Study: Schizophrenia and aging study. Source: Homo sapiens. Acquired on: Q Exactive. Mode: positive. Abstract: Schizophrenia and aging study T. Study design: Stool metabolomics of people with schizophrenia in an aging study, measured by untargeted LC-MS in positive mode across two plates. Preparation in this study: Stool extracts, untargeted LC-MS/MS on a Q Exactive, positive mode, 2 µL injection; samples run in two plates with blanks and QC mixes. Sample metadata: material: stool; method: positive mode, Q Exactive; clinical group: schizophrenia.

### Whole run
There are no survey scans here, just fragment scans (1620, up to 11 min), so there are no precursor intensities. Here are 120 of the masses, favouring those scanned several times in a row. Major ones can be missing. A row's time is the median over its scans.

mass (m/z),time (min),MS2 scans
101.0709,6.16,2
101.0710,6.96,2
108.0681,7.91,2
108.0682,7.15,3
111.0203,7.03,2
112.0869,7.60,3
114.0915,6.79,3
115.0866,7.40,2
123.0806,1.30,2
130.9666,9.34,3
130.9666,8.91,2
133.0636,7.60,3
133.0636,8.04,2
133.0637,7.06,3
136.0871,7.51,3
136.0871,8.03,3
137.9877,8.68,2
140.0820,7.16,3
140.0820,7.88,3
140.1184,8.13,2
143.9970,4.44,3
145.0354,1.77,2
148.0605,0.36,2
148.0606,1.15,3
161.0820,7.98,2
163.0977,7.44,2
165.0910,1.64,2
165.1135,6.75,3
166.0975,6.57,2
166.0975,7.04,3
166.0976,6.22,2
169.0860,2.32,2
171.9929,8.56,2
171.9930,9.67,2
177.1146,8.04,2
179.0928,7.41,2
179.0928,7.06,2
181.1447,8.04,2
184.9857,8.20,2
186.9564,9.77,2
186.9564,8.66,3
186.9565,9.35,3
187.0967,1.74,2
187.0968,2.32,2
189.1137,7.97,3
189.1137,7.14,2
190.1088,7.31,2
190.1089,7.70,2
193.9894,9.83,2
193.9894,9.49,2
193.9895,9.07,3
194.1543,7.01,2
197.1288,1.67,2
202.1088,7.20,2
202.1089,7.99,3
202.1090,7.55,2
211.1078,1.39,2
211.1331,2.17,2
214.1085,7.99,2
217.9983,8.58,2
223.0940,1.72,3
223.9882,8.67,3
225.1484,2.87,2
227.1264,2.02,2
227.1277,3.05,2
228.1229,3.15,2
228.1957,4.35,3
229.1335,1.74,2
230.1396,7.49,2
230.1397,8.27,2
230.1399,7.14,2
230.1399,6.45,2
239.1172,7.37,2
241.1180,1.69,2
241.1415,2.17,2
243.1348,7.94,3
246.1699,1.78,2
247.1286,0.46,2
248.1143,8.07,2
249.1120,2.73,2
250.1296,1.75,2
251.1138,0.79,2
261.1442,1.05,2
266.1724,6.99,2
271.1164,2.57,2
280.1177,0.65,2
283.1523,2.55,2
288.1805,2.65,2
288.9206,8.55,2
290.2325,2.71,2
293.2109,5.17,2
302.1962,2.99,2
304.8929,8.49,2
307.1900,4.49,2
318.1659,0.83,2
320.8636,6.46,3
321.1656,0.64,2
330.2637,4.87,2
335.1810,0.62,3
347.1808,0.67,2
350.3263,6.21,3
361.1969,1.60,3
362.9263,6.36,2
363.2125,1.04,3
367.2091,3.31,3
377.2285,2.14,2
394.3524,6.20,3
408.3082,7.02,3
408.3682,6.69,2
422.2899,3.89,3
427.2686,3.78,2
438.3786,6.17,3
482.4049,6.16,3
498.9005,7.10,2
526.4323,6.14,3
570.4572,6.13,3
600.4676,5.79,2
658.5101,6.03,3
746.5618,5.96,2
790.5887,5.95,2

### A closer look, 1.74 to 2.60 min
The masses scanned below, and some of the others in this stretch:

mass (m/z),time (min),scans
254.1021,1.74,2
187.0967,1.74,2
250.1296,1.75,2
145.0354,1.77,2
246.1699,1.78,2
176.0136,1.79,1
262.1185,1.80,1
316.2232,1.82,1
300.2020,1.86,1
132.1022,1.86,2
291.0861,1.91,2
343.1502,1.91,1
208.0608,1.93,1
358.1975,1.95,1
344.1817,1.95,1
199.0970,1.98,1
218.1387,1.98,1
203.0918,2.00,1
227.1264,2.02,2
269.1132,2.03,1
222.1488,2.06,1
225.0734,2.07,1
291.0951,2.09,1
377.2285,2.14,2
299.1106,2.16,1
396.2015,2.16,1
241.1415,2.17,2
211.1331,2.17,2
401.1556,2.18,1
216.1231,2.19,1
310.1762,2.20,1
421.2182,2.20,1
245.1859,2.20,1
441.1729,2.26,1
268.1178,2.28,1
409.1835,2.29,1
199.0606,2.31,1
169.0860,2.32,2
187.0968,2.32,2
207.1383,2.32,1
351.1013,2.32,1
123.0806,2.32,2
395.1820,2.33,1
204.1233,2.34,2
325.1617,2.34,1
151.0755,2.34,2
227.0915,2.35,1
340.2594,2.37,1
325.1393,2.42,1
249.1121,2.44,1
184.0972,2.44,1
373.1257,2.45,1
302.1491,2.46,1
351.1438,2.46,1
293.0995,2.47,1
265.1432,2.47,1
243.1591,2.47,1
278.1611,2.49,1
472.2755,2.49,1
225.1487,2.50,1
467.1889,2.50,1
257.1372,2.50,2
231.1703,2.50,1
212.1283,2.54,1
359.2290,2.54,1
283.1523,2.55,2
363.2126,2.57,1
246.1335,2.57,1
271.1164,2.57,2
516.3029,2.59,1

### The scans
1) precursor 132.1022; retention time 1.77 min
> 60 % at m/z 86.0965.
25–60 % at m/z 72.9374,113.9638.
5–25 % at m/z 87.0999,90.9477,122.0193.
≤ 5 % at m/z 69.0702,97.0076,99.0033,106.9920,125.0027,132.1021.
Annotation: Likely formula C6H13NO2 ([M+H]+, ion C6H14NO2+). Estimated probability 0.99.
Structure candidates for C6H13NO2 [M+H]+, most likely first: 29% Leucine, CC(C)CC(N)C(=O)O | 12% Isoleucine, CCC(C)C(N)C(=O)O | 5% Norleucine, CCCCC(N)C(=O)O | 54% other
Fragment ions: 132.1021 C6H14NO2+ (precursor) | 86.0965 C5H12N+ loss of CH2O2 | 69.0702 C5H9+ loss of CH5NO2

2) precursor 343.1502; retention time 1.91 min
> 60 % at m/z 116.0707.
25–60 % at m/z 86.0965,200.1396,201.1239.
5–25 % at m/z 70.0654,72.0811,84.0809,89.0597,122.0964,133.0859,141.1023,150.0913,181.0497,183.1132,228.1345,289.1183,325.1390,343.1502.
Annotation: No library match. Formula candidates: C15H23N2O7+ 0.71. The first would be C15H22N2O7 as [M+H]+. Assuming C15H23N2O7+: fragment formulas: 325.1390 C15H21N2O6+, 289.1183 C15H17N2O4+, 201.1239 C9H17N2O3+, 183.1132 C9H15N2O2+, 181.0497 C9H9O4+, 150.0913 C9H12NO+, 141.1023 C7H13N2O+, 133.0859 C6H13O3+, 122.0964 C8H12N+, 116.0707 C5H10NO2+, 89.0597 C4H9O2+, 86.0965 C5H12N+, 84.0809 C5H10N+, 72.0811 C4H10N+, 70.0654 C4H8N+. Losses from the precursor: 3 H2O to 289.1183.

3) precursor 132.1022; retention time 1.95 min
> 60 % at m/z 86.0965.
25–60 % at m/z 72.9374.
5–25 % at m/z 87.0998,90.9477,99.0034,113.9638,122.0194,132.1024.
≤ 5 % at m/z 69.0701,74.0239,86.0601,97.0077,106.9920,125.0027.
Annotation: Likely formula C6H13NO2 ([M+H]+, ion C6H14NO2+). Estimated probability 0.99.
Structure candidates for C6H13NO2 [M+H]+, most likely first: 29% Leucine, CC(C)CC(N)C(=O)O | 12% Isoleucine, CCC(C)C(N)C(=O)O | 5% Norleucine, CCCCC(N)C(=O)O | 54% other
Fragment ions: 132.1024 C6H14NO2+ (precursor) | 86.0965 C5H12N+ loss of CH2O2 | 69.0701 C5H9+ loss of CH5NO2

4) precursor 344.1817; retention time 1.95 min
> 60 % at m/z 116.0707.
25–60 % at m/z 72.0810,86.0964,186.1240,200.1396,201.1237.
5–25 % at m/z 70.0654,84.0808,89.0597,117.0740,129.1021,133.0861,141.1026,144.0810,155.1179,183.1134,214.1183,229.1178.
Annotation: [M+H]+ of C15H25N3O6; a weak lead is Asp-Leu-Pro, CC(C)CC(NC(=O)C(N)CC(=O)O)C(=O)N1CCCC1C(=O)O or something close to it. Estimated probability 0.51.
Fragment ions: 229.1178 C10H17N2O4+ loss of C5H9NO2 | 214.1183 C9H16N3O3+ loss of C6H10O3 | 201.1237 C9H17N2O3+ loss of C6H9NO3 | 200.1396 C9H18N3O2+ loss of C6H8O4 | 186.1240 C8H16N3O2+ loss of C7H10O4 | 183.1134 C9H15N2O2+ loss of C6H11NO4 | 155.1179 C8H15N2O+ loss of C7H11NO5 | 144.0810 C10H10N+ | 141.1026 C7H13N2O+ | 133.0861 C6H13O3+ | 129.1021 C6H13N2O+ | 116.0707 C5H10NO2+ | 89.0597 C4H9O2+ | 86.0964 C5H12N+ | 84.0808 C5H10N+ | 72.0810 C4H10N+ | 70.0654 C4H8N+

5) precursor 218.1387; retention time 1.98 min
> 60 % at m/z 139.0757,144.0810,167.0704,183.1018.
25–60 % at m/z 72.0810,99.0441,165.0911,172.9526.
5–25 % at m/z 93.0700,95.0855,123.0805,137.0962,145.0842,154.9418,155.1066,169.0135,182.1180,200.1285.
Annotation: Composition C10H20NO4+; not identified further. Estimated probability 1.00.
Fragment ions: 200.1285 C10H18NO3+ loss of H2O | 183.1018 C10H15O3+ loss of H2O + NH3 | 182.1180 C10H16NO2+ loss of 2 H2O | 165.0911 C10H13O2+ loss of 2 H2O + NH3 | 155.1066 C9H15O2+ loss of CH5NO2 | 139.0757 C8H11O2+ | 137.0962 C9H13O+ | 123.0805 C8H11O+ | 99.0441 C5H7O2+ loss of C5H13NO2 | 95.0855 C7H11+ loss of C3H9NO4 | 93.0700 C7H9+

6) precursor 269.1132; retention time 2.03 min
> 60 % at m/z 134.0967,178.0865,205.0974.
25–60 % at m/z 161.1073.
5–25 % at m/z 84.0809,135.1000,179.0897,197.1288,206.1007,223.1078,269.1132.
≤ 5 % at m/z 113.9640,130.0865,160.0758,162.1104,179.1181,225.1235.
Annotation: Likely formula C12H16N2O5 ([M+H]+, ion C12H17N2O5+). Estimated probability 0.99. Likely class: Carboxylic acids and derivatives.
Structure candidates for C12H16N2O5 [M+H]+, most likely first: 18% NC(CCCCn1c(C=O)ccc1C(=O)O)C(=O)O (in silico) | 82% other
Fragment ions: 269.1132 C12H17N2O5+ (precursor) | 225.1235 C11H17N2O3+ loss of CO2 | 223.1078 C11H15N2O3+ loss of CH2O2 | 205.0974 C11H13N2O2+ loss of CH2O2 + H2O | 197.1288 C10H17N2O2+ loss of C2O3 | 178.0865 C10H12NO2+ loss of C2H5NO3 | 161.1073 C10H13N2+ loss of C2H4O5 | 134.0967 C9H12N+ loss of C3H5NO5 | 84.0809 C5H10N+ loss of C7H7NO5

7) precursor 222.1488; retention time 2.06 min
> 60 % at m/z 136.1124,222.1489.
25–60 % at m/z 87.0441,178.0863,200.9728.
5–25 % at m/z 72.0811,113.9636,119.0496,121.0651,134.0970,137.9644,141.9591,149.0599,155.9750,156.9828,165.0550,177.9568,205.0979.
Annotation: Composition C13H20NO2+; not identified further. Estimated probability 0.95.
Fragment ions: 222.1489 C13H20NO2+ (precursor) | 178.0863 C10H12NO2+ loss of C3H8 | 149.0599 C9H9O2+ loss of C4H11N | 136.1124 C9H14N+ loss of C4H6O2 | 134.0970 C9H12N+ loss of C4H8O2 | 121.0651 C8H9O+ loss of C5H11NO | 119.0496 C8H7O+ loss of C5H13NO | 87.0441 C4H7O2+ loss of C9H13N | 72.0811 C4H10N+ loss of C9H10O2

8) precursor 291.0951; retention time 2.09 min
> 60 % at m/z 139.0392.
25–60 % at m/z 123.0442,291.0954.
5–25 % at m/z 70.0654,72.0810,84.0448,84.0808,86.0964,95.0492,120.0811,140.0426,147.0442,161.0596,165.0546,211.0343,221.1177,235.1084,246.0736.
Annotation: Comes out with scan 6, and together they fit one molecule, C12H16N2O5, as [M+H]+ there and [M+Na]+ here. That would make the ion C12H16N2NaO5+.
Fragment ions: 291.0954 C12H16N2NaO5+ (precursor) | 246.0736 C11H13NNaO4+ loss of CH3NO | 211.0343 C8H7N2O5+ loss of C4H9Na | 165.0546 C9H9O3+ loss of C3H7N2NaO2 | 161.0596 C10H9O2+ loss of C2H7N2NaO3 | 147.0442 C9H7O2+ loss of C3H9N2NaO3 | 139.0392 C7H7O3+ loss of C5H9N2NaO2 | 123.0442 C7H7O2+ loss of C5H9N2NaO3 | 120.0811 C8H10N+ loss of C4H6NNaO5 | 95.0492 C6H7O+ loss of C6H9N2NaO4 | 86.0964 C5H12N+ | 84.0808 C5H10N+ | 84.0448 C4H6NO+ | 72.0810 C4H10N+ | 70.0654 C4H8N+

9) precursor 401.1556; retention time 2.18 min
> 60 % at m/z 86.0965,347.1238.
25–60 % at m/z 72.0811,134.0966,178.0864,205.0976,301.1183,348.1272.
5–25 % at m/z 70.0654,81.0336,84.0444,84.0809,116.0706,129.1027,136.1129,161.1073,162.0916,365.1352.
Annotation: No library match. Formula candidates: C17H25N2O9+ 0.61. Assuming C17H25N2O9+: assigned ions: 365.1352 C17H21N2O7+, 347.1238 C17H19N2O6+, 301.1183 C16H17N2O4+, 205.0976 C11H13N2O2+, 178.0864 C10H12NO2+, 162.0916 C10H12NO+, 161.1073 C10H13N2+, 136.1129 C9H14N+, 134.0966 C9H12N+, 129.1027 C6H13N2O+, 116.0706 C5H10NO2+, 86.0965 C5H12N+, 84.0809 C5H10N+, 84.0444 C4H6NO+, 81.0336 C5H5O+, 72.0811 C4H10N+, 70.0654 C4H8N+. Losses from the precursor: 3 H2O to 347.1238.

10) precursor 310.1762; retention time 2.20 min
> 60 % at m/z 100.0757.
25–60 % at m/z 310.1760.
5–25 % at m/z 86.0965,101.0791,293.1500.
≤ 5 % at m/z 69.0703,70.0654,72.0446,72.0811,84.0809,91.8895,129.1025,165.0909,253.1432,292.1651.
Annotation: Best ion formula, uncertain: C15H24N3O4+. Estimated probability 0.66.
Structure candidates, most likely first: 10% 2-amino-4-methoxy-5-(3-morpholin-4-ylpropoxy)benzamide, COc1cc(N)c(C(N)=O)cc1OCCCN1CCOCC1 as [M+H]+ | 9% 2-[(2-morpholin-4-ylacetyl)amino]-3-phenylpropanoic acid, O=C(CN1CCOCC1)NC(Cc1ccccc1)C(=O)O as [M+NH4]+ | 81% other
Fragment ions: 310.1760 C15H24N3O4+ (precursor) | 293.1500 C15H21N2O4+ loss of NH3 | 253.1432 C14H21O4+ loss of CH3N3 | 100.0757 C5H10NO+ | 86.0965 C5H12N+ | 72.0811 C4H10N+ | 70.0654 C4H8N+

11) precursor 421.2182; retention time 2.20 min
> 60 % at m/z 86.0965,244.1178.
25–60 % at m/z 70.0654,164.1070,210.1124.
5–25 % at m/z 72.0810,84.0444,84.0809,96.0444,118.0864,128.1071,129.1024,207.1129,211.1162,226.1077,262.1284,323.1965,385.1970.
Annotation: Likely formula C18H32N2O9 ([M+H]+, ion C18H33N2O9+). Estimated probability 0.84. Likely class: Carboxylic acids and derivatives.
Fragment ions: 385.1970 C18H29N2O7+ loss of 2 H2O | 323.1965 C17H27N2O4+ | 262.1284 C11H20NO6+ loss of C7H13NO3 | 244.1178 C11H18NO5+ loss of C7H15NO4 | 226.1077 C11H16NO4+ loss of C7H17NO5 | 210.1124 C11H16NO3+ | 207.1129 C11H15N2O2+ | 164.1070 C10H14NO+ | 129.1024 C6H13N2O+ | 128.1071 C7H14NO+ | 118.0864 C5H12NO2+ | 96.0444 C5H6NO+ | 86.0965 C5H12N+ | 84.0809 C5H10N+ | 84.0444 C4H6NO+ | 72.0810 C4H10N+ | 70.0654 C4H8N+

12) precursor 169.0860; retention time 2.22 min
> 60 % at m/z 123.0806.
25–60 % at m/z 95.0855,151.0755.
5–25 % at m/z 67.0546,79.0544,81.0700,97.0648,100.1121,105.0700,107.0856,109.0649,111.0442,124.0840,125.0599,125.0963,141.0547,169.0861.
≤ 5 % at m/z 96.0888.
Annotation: Composition C9H13O3+; not identified further. Estimated probability 1.00.
Fragment ions: 169.0861 C9H13O3+ (precursor) | 151.0755 C9H11O2+ loss of H2O | 141.0547 C7H9O3+ loss of C2H4 | 125.0963 C8H13O+ loss of CO2 | 125.0599 C7H9O2+ loss of C2H4O | 123.0806 C8H11O+ loss of CH2O2 | 111.0442 C6H7O2+ loss of C3H6O | 109.0649 C7H9O+ loss of C2H4O2 | 107.0856 C8H11+ loss of CH2O3 | 105.0700 C8H9+ loss of CH2O2 + H2O | 97.0648 C6H9O+ loss of C3H4O2 | 95.0855 C7H11+ loss of C2H2O3 | 81.0700 C6H9+ loss of C3H4O3 | 79.0544 C6H7+ loss of C3H6O3 | 67.0546 C5H7+ loss of C4H6O3

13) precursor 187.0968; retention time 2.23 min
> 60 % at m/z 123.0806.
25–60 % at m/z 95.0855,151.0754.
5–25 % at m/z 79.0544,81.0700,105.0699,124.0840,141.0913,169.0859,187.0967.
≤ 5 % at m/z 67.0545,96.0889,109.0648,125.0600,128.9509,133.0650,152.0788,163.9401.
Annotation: Composition C9H15O4+; not identified further. Estimated probability 1.00.
Fragment ions: 187.0967 C9H15O4+ (precursor) | 169.0859 C9H13O3+ loss of H2O | 151.0754 C9H11O2+ loss of 2 H2O | 141.0913 C8H13O2+ loss of CH2O2 | 133.0650 C9H9O+ loss of 3 H2O | 123.0806 C8H11O+ loss of CH2O2 + H2O | 105.0699 C8H9+ | 95.0855 C7H11+ loss of C2H4O4 | 81.0700 C6H9+ loss of C3H6O4 | 79.0544 C6H7+ loss of C3H8O4

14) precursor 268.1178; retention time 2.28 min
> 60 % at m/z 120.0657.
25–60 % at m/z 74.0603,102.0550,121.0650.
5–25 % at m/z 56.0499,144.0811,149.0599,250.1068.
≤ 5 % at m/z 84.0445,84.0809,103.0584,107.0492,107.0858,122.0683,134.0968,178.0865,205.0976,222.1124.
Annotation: [M+H]+ of C13H17NO5; a weak lead is CC(O)C(NC(=O)CCc1ccccc1O)C(=O)O or something close to it. Estimated probability 0.51.
Structure candidates for C13H17NO5 [M+H]+, most likely first: 36% CC(O)C(NC(=O)CCc1ccccc1O)C(=O)O | 4% CC(O)C(NC(=O)CCc1cccc(O)c1)C(=O)O (in silico) | 60% other
Fragment ions: 250.1068 C13H16NO4+ loss of H2O | 149.0599 C9H9O2+ loss of C4H9NO3 | 144.0811 C10H10N+ loss of C3H8O5 | 121.0650 C8H9O+ loss of C5H9NO4 | 120.0657 C4H10NO3+ loss of C9H8O2 | 107.0492 C7H7O+ loss of C6H11NO4 | 102.0550 C4H8NO2+ loss of C9H10O3 | 74.0603 C3H8NO+ loss of C10H10O4 | 56.0499 C3H6N+

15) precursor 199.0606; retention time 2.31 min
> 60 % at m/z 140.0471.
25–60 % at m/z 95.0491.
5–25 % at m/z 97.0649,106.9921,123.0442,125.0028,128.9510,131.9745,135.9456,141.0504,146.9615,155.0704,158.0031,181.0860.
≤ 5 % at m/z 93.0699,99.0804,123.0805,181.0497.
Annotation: [M+H]+ of C9H10O5. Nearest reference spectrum Syringic acid, COc1cc(C(=O)O)cc(OC)c1O; the fit is partial, so an isomer is as likely.
Fragment ions: 181.0497 C9H9O4+ loss of H2O | 155.0704 C8H11O3+ loss of CO2 | 140.0471 C7H8O3+• | 123.0442 C7H7O2+ loss of C2H4O3 | 95.0491 C6H7O+ loss of C3H4O4

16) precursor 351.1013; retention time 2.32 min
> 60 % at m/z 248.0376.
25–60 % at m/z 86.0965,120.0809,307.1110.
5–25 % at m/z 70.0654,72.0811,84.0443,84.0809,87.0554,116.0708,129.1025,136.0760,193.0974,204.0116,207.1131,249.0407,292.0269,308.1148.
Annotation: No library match. Formula candidates: C16H19N2O5S+ 0.28. Losses from the precursor: CO2 to 307.1110. Small ions: 136.0760 C8H10NO+, 129.1025 C6H13N2O+, 120.0809 C8H10N+, 116.0708 C5H10NO2+, 87.0554 C3H7N2O+, 86.0965 C5H12N+, 84.0809 C5H10N+, 84.0443 C4H6NO+, 72.0811 C4H10N+, 70.0654 C4H8N+. Often a marker: 120.0809 (phenylalanine immonium), 86.0965 (leucine or isoleucine immonium), 84.0809 (lysine or pipecolate immonium); isomers are possible.

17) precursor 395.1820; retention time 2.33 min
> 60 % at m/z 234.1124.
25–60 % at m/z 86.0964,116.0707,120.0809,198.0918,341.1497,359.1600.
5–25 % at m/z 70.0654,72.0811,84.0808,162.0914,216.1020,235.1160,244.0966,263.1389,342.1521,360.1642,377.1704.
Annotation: Likely formula C19H26N2O7 ([M+H]+, ion C19H27N2O7+). Estimated probability 0.93.
Fragment ions: 377.1704 C19H25N2O6+ loss of H2O | 359.1600 C19H23N2O5+ loss of 2 H2O | 341.1497 C19H21N2O4+ loss of 3 H2O | 263.1389 C14H19N2O3+ loss of C5H8O4 | 244.0966 C14H14NO3+ loss of C5H13NO4 | 234.1124 C13H16NO3+ loss of C6H11NO4 | 216.1020 C13H14NO2+ loss of C6H13NO5 | 198.0918 C13H12NO+ loss of C6H15NO6 | 162.0914 C10H12NO+ | 120.0809 C8H10N+ | 116.0707 C5H10NO2+ | 86.0964 C5H12N+ | 84.0808 C5H10N+ | 72.0811 C4H10N+ | 70.0654 C4H8N+

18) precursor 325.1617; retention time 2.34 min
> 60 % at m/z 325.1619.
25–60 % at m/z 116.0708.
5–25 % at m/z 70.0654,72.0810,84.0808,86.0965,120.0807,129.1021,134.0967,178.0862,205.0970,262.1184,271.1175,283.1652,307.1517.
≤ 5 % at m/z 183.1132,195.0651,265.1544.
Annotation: Best formula C13H20N6O4 as [M+H]+; not identified further.
Fragment ions: 325.1619 C13H21N6O4+ (precursor) | 307.1517 C13H19N6O3+ loss of H2O | 265.1544 C12H19N5O2+• | 205.0970 C11H13N2O2+ loss of C2H8N4O2 | 183.1132 C9H15N2O2+ loss of C4H6N4O2 | 178.0862 C10H12NO2+ loss of C3H9N5O2 | 134.0967 C9H12N+ loss of C4H9N5O4 | 129.1021 C6H13N2O+ loss of C7H8N4O3 | 120.0807 C8H10N+ | 116.0708 C5H10NO2+ | 86.0965 C5H12N+ | 84.0808 C5H10N+ | 72.0810 C4H10N+ | 70.0654 C4H8N+

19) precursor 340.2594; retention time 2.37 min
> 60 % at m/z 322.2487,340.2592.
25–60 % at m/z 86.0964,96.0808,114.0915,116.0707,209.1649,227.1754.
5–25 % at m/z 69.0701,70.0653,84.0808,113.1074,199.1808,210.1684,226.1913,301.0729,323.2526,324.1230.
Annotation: Best ion formula, uncertain: C18H34N3O3+. Estimated probability 0.87.
Structure candidates for C18H33N3O3 [M+H]+, most likely first: 38% O=C1CCCCCNC(=O)CCCCCNC(=O)CCCCCN1 | 62% other
Fragment ions: 340.2592 C18H34N3O3+ (precursor) | 322.2487 C18H32N3O2+ loss of H2O | 227.1754 C12H23N2O2+ loss of C6H11NO | 226.1913 C12H24N3O+ loss of C6H10O2 | 209.1649 C12H21N2O+ loss of C6H13NO2 | 199.1808 C11H23N2O+ loss of C7H11NO2 | 116.0707 C5H10NO2+ | 114.0915 C6H12NO+ | 113.1074 C6H13N2+ | 96.0808 C6H10N+ | 86.0964 C5H12N+ | 84.0808 C5H10N+ | 70.0653 C4H8N+ | 69.0701 C5H9+

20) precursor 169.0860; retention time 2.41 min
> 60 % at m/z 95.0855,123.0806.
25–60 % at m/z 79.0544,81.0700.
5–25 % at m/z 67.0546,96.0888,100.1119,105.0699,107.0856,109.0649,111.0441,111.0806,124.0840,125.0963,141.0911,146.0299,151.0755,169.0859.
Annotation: Composition C9H13O3+; not identified further. Estimated probability 1.00.
Fragment ions: 169.0859 C9H13O3+ (precursor) | 151.0755 C9H11O2+ loss of H2O | 141.0911 C8H13O2+ loss of CO | 125.0963 C8H13O+ loss of CO2 | 123.0806 C8H11O+ loss of CH2O2 | 111.0806 C7H11O+ loss of C2H2O2 | 111.0441 C6H7O2+ loss of C3H6O | 109.0649 C7H9O+ loss of C2H4O2 | 107.0856 C8H11+ loss of CH2O3 | 105.0699 C8H9+ loss of CH2O2 + H2O | 95.0855 C7H11+ loss of C2H2O3 | 81.0700 C6H9+ loss of C3H4O3 | 79.0544 C6H7+ loss of C3H6O3 | 67.0546 C5H7+ loss of C4H6O3

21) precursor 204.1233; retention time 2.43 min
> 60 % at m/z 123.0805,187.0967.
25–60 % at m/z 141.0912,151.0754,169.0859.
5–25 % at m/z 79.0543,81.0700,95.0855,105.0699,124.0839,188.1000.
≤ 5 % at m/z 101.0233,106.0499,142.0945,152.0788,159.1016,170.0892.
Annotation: Composition C9H18NO4+; not identified further. Estimated probability 1.00.
Fragment ions: 187.0967 C9H15O4+ loss of NH3 | 169.0859 C9H13O3+ loss of H2O + NH3 | 151.0754 C9H11O2+ loss of 2 H2O + NH3 | 141.0912 C8H13O2+ loss of CH5NO2 | 123.0805 C8H11O+ | 105.0699 C8H9+ | 95.0855 C7H11+ loss of C2H7NO4 | 81.0700 C6H9+ loss of C3H9NO4 | 79.0543 C6H7+

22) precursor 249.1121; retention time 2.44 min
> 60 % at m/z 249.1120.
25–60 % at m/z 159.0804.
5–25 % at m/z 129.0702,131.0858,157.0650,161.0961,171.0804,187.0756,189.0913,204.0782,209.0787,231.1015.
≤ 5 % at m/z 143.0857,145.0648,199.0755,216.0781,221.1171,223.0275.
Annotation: Composition C14H17O4+; not identified further. Estimated probability 1.00.
Fragment ions: 249.1120 C14H17O4+ (precursor) | 231.1015 C14H15O3+ loss of H2O | 221.1171 C13H17O3+ loss of CO | 216.0781 C13H12O3+• | 204.0782 C12H12O3+• | 199.0755 C13H11O2+ | 189.0913 C12H13O2+ loss of C2H4O2 | 187.0756 C12H11O2+ loss of C2H6O2 | 171.0804 C12H11O+ loss of C2H6O3 | 161.0961 C11H13O+ loss of C3H4O3 | 159.0804 C11H11O+ loss of C3H6O3 | 157.0650 C11H9O+ loss of C3H8O3 | 145.0648 C10H9O+ loss of C4H8O3 | 143.0857 C11H11+ loss of C3H6O4 | 131.0858 C10H11+ loss of C4H6O4 | 129.0702 C10H9+ loss of C4H8O4

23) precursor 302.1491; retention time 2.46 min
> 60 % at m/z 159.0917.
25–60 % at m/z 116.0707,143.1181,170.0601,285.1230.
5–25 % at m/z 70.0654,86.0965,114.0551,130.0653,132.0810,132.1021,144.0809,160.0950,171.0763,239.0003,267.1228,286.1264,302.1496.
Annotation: trp-pro, NC(Cc1c[nH]c2ccccc12)C(=O)N1CCCC1C(=O)O or a close isomer (C16H19N3O3, [M+H]+). Estimated probability 0.90. Likely class: Carboxylic acids and derivatives.
Fragment ions: 302.1496 C16H20N3O3+ (precursor) | 285.1230 C16H17N2O3+ loss of NH3 | 171.0763 C7H11N2O3+ loss of C9H9N | 170.0601 C11H8NO+ loss of C5H12N2O2 | 159.0917 C10H11N2+ loss of C6H9NO3 | 144.0809 C10H10N+ loss of C6H10N2O3 | 143.1181 C7H15N2O+ loss of C9H5NO2 | 132.1021 C6H14NO2+ loss of C10H6N2O | 132.0810 C9H10N+ loss of C7H10N2O3 | 130.0653 C9H8N+ loss of C7H12N2O3 | 116.0707 C5H10NO2+ loss of C11H10N2O | 114.0551 C5H8NO2+ loss of C11H12N2O | 86.0965 C5H12N+ | 70.0654 C4H8N+

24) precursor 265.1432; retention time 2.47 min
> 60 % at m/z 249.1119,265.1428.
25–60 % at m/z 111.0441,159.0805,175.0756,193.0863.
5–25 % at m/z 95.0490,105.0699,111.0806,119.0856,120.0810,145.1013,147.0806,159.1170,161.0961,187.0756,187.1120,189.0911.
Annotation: The ion is best explained as C15H21O4+.
Fragment ions: 265.1428 C15H21O4+ (precursor) | 249.1119 C14H17O4+ loss of CH4 | 193.0863 C11H13O3+ loss of C4H8O | 189.0911 C12H13O2+ loss of C3H8O2 | 187.1120 C13H15O+ loss of C2H6O3 | 187.0756 C12H11O2+ | 175.0756 C11H11O2+ loss of C4H10O2 | 161.0961 C11H13O+ loss of C4H8O3 | 159.1170 C12H15+ loss of C3H6O4 | 159.0805 C11H11O+ loss of C4H10O3 | 147.0806 C10H11O+ loss of C5H10O3 | 145.1013 C11H13+ loss of C4H8O4 | 119.0856 C9H11+ loss of C6H10O4 | 111.0806 C7H11O+ loss of C8H10O3 | 111.0441 C6H7O2+ loss of C9H14O2 | 105.0699 C8H9+ loss of C7H12O4 | 95.0490 C6H7O+ loss of C9H14O3

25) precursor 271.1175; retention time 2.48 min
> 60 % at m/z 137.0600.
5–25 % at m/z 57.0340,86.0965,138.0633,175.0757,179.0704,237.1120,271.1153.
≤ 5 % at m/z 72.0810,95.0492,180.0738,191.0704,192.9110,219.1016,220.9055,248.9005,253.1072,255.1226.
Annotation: Likely formula C13H18O6 ([M+H]+, ion C13H19O6+). Estimated probability 0.92.
Fragment ions: 271.1153 C13H19O6+ (precursor) | 179.0704 C10H11O3+ loss of C3H8O3 | 175.0757 C11H11O2+ | 137.0600 C8H9O2+ loss of C5H10O4 | 57.0340 C3H5O+

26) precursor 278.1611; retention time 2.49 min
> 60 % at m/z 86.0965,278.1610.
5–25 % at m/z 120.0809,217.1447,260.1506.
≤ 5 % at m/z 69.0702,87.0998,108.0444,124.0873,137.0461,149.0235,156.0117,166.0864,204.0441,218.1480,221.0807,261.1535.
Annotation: Formula C13H19N5O2 ([M+H]+), rings plus double bonds: 7. No structure assigned.
Fragment ions: 278.1610 C13H20N5O2+ (precursor) | 260.1506 C13H18N5O+ loss of H2O | 217.1447 C12H17N4+ loss of CH3NO2 | 166.0864 C9H12NO2+ loss of C4H8N4 | 120.0809 C8H10N+ loss of C5H10N4O2 | 86.0965 C5H12N+ loss of C8H8N4O2 | 69.0702 C5H9+

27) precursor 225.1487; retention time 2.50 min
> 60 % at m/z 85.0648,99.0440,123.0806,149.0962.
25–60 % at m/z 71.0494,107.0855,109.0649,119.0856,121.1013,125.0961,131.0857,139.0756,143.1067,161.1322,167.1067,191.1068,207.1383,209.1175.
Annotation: Composition C13H21O3+; not identified further. Estimated probability 1.00.
Fragment ions: 209.1175 C12H17O3+ loss of CH4 | 207.1383 C13H19O2+ loss of H2O | 191.1068 C12H15O2+ | 167.1067 C10H15O2+ loss of C3H6O | 161.1322 C12H17+ loss of CH2O2 + H2O | 149.0962 C10H13O+ loss of C3H8O2 | 143.1067 C8H15O2+ loss of C5H6O | 139.0756 C8H11O2+ loss of C5H10O | 131.0857 C10H11+ | 125.0961 C8H13O+ loss of C5H8O2 | 123.0806 C8H11O+ loss of C5H10O2 | 121.1013 C9H13+ loss of C4H8O3 | 119.0856 C9H11+ loss of C4H10O3 | 109.0649 C7H9O+ loss of C6H12O2 | 107.0855 C8H11+ loss of C5H10O3 | 99.0440 C5H7O2+ loss of C8H14O | 85.0648 C5H9O+ loss of C8H12O2 | 71.0494 C4H7O+ loss of C9H14O2

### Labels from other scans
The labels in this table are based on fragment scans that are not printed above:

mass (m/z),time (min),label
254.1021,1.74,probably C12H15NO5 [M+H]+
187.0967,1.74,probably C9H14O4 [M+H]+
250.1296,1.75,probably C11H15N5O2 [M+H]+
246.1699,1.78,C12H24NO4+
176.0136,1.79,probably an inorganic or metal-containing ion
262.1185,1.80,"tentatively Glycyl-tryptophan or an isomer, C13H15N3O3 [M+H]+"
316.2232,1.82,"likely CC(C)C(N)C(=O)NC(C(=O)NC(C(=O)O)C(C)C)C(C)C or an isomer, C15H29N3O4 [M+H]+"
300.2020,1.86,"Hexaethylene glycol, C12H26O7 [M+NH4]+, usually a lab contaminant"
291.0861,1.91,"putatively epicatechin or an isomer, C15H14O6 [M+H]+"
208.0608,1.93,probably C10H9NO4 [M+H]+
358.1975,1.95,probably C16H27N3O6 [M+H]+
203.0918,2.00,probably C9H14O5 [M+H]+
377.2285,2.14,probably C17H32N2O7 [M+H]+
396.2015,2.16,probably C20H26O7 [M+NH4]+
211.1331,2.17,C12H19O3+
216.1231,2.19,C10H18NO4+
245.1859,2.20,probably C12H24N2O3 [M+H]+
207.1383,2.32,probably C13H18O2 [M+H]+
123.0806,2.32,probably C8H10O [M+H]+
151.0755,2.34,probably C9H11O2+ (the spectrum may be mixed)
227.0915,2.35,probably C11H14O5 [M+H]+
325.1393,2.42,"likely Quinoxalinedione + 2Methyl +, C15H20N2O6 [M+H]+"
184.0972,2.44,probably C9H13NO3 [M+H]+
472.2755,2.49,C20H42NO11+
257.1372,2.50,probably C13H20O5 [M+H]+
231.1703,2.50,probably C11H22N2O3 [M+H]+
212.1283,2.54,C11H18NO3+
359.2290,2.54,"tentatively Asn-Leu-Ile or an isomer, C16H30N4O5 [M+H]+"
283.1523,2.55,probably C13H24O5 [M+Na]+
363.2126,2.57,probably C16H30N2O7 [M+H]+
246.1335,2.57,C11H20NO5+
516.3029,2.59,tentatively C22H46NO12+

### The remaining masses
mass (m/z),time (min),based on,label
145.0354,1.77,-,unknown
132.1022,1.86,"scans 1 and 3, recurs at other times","probably C6H13NO2 [M+H]+ (perhaps background, or a peak's tail)"
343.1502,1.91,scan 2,unknown
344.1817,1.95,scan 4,"tentatively Asp-Leu-Pro or an isomer, C15H25N3O6 [M+H]+"
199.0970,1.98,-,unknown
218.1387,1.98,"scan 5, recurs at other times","C10H20NO4+ (perhaps background, or a peak's tail)"
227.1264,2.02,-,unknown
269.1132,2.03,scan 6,probably C12H16N2O5 [M+H]+
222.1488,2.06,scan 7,C13H20NO2+
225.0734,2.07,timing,probably [M+Na]+ of the molecule that gives 203.0918 (C9H14O5)
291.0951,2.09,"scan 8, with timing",probably [M+Na]+ of the molecule that gives 269.1132 (C12H16N2O5)
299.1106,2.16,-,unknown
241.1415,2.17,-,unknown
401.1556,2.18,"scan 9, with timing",probably [M+Na]+ of the molecule that gives 396.2015 (C20H26O7)
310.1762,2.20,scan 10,tentatively C15H24N3O4+
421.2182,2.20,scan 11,probably C18H32N2O9 [M+H]+
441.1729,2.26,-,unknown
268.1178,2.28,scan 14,"tentatively CC(O)C(NC(=O)CCc1ccccc1O)C(=O)O or an isomer, C13H17NO5 [M+H]+"
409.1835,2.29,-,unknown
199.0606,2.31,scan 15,"tentatively Syringic acid or an isomer, C9H10O5 [M+H]+"
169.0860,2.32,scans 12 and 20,C9H13O3+
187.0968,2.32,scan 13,C9H15O4+
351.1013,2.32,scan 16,unknown
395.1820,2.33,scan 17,probably C19H26N2O7 [M+H]+
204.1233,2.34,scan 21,C9H18NO4+
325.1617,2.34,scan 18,probably C13H20N6O4 [M+H]+
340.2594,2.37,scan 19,tentatively C18H34N3O3+
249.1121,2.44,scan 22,C14H17O4+
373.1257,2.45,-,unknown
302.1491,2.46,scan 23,"trp-pro or an isomer, C16H19N3O3 [M+H]+"
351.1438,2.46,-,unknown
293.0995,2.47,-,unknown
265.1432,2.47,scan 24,C15H21O4+
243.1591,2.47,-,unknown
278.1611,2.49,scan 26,probably C13H19N5O2 [M+H]+
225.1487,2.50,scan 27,C13H21O3+
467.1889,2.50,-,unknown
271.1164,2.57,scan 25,probably C13H18O6 [M+H]+

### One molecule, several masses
- At 2.00 min, 2 masses probably come from one molecule, C9H14O5: 203.0918 [M+H]+ and 225.0734 [M+Na]+.
- At 2.03 min, 2 masses probably come from one molecule, C12H16N2O5: 269.1132 [M+H]+ and 291.0951 [M+Na]+.
- At 2.16 min, 2 masses probably come from one molecule, C20H26O7: 396.2015 [M+NH4]+ and 401.1556 [M+Na]+.